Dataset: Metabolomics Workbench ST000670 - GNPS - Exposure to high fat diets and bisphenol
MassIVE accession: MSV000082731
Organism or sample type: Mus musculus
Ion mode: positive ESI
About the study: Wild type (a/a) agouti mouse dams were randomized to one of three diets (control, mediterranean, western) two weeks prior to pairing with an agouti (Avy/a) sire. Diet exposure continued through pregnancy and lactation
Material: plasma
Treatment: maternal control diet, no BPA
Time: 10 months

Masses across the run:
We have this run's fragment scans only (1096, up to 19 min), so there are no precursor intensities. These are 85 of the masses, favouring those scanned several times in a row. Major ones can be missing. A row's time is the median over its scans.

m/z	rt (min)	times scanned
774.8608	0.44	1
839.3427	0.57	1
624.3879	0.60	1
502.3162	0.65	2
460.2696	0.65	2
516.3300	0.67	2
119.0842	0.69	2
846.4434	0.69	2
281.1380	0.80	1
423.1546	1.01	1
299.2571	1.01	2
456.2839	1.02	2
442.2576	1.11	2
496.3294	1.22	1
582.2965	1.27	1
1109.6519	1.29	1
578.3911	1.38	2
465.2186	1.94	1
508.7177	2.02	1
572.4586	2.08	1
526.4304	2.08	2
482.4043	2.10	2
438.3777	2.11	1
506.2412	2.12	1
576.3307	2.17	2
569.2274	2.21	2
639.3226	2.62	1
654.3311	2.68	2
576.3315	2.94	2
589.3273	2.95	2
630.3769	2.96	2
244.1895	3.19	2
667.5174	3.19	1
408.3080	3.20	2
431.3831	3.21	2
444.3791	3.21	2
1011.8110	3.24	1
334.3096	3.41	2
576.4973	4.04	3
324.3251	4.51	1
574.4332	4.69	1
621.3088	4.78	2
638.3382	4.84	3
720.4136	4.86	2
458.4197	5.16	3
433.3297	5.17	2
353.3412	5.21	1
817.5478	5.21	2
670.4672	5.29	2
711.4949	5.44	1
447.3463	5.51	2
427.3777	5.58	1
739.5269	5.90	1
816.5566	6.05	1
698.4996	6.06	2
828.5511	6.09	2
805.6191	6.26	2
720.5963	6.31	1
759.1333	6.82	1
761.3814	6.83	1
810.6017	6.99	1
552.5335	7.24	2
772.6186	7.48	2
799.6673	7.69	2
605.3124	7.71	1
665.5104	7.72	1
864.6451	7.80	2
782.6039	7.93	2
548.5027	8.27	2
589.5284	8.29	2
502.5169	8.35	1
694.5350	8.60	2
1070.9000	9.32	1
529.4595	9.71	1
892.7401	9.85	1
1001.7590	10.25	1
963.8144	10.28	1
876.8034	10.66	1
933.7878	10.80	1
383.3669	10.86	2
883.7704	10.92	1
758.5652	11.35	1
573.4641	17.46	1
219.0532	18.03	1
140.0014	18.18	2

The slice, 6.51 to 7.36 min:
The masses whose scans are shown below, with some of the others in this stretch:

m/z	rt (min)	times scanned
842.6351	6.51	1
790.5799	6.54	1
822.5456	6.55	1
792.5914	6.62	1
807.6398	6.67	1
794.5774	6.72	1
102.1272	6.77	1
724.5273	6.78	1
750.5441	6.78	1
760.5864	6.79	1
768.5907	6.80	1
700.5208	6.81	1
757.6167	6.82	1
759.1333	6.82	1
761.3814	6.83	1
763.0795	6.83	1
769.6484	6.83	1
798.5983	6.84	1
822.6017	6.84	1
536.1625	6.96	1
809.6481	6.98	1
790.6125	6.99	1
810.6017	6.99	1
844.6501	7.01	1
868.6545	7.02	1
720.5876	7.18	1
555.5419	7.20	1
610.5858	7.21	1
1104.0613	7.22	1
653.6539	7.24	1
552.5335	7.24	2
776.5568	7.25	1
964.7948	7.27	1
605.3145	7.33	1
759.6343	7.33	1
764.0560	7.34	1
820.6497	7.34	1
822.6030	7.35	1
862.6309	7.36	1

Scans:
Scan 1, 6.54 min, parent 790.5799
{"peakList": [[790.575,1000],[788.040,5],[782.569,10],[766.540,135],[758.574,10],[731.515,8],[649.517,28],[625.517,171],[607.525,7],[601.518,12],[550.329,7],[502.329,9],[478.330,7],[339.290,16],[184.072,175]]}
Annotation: Probably PC O-38:7, C46H80NO7P, as [M+H]+. A better scan would help confirm this. Confidence 0.78.

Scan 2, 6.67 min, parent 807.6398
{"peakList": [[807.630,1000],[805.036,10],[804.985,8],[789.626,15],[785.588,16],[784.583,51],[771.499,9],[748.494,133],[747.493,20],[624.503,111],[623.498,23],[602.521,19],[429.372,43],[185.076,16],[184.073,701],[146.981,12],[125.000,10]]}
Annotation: Fragment formulas: 429.372 C29H49O2+, 184.073 C5H15NO4P+. A weak lead: SM 42:5;O2, C47H87N2O6P, [M+H]+. Confidence 0.69.

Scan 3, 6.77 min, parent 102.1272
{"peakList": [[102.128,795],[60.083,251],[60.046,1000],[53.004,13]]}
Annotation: Tentative composition C6H16N+. A better scan would help confirm this.

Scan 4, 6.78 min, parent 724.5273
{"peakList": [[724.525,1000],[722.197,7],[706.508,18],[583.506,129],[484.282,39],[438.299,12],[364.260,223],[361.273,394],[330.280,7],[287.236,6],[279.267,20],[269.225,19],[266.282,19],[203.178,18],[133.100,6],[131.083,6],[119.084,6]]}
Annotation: Fragment formulas: 583.506 C39H67O3+, 484.282 C25H43NO6P+, 364.260 C18H39NO4P+, 361.273 C23H37O3+, 279.267 C19H35O+, 266.282 C18H36N+. Ion formula C41H75NO7P+; adduct and structure open. Confidence 1.00. Class: Glycerophospholipids.

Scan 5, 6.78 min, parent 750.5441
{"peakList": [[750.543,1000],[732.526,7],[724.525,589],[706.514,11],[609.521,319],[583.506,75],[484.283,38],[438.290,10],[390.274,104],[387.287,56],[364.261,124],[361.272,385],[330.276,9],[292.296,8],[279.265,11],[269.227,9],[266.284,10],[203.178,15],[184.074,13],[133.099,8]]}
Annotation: Lipid PE O-38:6 (C43H76NO7P, [M+H]+); chains and positions are not fixed. Confidence 0.94.

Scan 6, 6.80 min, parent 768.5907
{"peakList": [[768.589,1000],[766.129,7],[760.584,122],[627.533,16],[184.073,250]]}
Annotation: Assigned ions: 627.533 C41H71O4+, 184.073 C5H15NO4P+. Probably PC O-36:4, C44H82NO7P, as [M+H]+. Confidence 0.82.

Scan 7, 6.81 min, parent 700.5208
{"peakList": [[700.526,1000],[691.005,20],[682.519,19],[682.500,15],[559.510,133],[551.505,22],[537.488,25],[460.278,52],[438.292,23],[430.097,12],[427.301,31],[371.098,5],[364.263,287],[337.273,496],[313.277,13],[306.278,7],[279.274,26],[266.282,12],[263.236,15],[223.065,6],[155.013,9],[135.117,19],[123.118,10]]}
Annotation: Assigned ions: 559.510 C37H67O3+, 551.505 C35H67O4+, 537.488 C34H65O4+, 337.273 C21H37O3+. Ion formula C39H75NO7P+; adduct and structure open. Confidence 1.00. Class: Glycerophospholipids.

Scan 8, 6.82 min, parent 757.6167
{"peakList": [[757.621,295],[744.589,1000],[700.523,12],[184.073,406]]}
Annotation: Ion formula C43H86N2O6P+; adduct and structure open. Much of the strong signal is not assigned to this ion.

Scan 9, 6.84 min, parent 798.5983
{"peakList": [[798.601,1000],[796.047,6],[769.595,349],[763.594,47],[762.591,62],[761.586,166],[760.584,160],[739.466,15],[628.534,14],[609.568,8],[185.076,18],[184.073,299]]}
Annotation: Peaks explained: 760.584 C42H83NO8P+, 184.073 C5H15NO4P+. Tentative composition C45H85NO8P+. Confidence 0.52.

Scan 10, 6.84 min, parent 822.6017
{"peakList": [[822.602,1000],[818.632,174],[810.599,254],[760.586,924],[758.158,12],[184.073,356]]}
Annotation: Tentative composition C47H85NO8P+.

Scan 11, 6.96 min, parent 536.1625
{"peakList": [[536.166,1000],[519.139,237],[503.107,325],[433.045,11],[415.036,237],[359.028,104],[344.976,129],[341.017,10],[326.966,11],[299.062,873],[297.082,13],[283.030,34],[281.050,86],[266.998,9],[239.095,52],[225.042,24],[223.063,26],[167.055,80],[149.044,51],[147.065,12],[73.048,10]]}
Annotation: Reads as siloxane background ion. Confidence 0.95.

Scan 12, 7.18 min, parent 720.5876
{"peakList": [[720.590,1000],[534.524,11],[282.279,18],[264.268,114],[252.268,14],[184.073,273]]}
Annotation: Fragments: 282.279 C18H36NO+, 264.268 C18H34N+, 184.073 C5H15NO4P+. Lipid: PC O-32:0 (C40H82NO7P, [M+H]+). Sum composition; the individual chains are not resolved.

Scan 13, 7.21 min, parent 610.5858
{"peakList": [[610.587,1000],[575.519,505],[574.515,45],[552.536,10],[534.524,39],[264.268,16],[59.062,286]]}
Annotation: Reads as inorganic or metal-containing ion. A better scan would help confirm this. Confidence 0.78.

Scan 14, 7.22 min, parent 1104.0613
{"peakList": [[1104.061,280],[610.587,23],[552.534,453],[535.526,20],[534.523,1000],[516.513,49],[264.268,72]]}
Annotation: Assigned ions: 516.513 C35H66NO+, 264.268 C18H34N+. Tentative composition C70H139N2O6+. Much of the strong signal is not assigned to this ion.

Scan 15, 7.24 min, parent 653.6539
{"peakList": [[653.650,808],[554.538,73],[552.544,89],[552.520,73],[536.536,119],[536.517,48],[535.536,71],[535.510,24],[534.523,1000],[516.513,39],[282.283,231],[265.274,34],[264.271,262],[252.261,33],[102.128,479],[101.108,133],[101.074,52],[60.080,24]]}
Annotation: Formula candidates: C41H85N2O3+, score 0.20. Small ions: 102.128 C6H16N+, 101.108 C5H13N2+.

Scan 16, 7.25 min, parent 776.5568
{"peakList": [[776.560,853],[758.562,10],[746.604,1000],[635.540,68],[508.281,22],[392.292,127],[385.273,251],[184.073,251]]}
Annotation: Ion formula C45H79NO7P+; adduct and structure open.

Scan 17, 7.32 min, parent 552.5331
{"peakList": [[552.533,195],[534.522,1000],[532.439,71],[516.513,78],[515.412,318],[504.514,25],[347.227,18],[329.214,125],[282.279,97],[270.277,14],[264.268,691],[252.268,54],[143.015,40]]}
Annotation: Fragments: 534.522 C35H68NO2+, 282.279 C18H36NO+, 264.268 C18H34N+. Cer 18:1;O2/17:0, C35H69NO3, [M+H]+; ceramide by its class-specific fragments.

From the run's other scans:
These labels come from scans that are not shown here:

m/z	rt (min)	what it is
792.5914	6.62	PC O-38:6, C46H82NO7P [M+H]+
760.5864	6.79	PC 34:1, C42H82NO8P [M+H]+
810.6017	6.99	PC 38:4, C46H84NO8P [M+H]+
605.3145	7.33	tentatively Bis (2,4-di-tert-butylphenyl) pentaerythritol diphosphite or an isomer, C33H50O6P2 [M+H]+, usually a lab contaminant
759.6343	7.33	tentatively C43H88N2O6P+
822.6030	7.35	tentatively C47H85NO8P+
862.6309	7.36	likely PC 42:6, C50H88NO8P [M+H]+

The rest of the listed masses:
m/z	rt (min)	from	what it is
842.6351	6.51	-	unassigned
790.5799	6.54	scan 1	likely PC O-38:7, C46H80NO7P [M+H]+
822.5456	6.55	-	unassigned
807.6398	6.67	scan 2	tentatively SM 42:5;O2, C47H87N2O6P [M+H]+
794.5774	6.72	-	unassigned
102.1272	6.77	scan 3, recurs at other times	tentatively C6H16N+ (perhaps background, or a peak's tail)
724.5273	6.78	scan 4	C41H75NO7P+
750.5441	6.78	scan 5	PE O-38:6, C43H76NO7P [M+H]+
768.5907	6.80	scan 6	likely PC O-36:4, C44H82NO7P [M+H]+
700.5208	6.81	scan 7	C39H75NO7P+
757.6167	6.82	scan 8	probably C43H86N2O6P+ (the spectrum may be mixed)
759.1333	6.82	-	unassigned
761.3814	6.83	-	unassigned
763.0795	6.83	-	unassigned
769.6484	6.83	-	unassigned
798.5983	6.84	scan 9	tentatively C45H85NO8P+
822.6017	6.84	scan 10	tentatively C47H85NO8P+
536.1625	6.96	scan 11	probably a siloxane background ion
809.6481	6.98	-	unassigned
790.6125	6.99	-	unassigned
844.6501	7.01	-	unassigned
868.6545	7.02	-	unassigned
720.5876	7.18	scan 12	PC O-32:0, C40H82NO7P [M+H]+
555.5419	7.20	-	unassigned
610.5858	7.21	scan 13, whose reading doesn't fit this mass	unassigned
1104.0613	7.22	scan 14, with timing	probably [2M+H]+ of the molecule that gives 552.5335 (Cer 18:1;O2/17:0)
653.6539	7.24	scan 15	unassigned
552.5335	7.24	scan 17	Cer 18:1;O2/17:0, C35H69NO3 [M+H]+
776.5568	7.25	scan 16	probably C45H79NO7P+
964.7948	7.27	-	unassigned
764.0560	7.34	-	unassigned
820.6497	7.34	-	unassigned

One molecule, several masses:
- At 7.24 min, 2 masses probably come from one molecule, Cer 18:1;O2/17:0 (C35H69NO3): 552.5335 [M+H]+ and 1104.0613 [2M+H]+.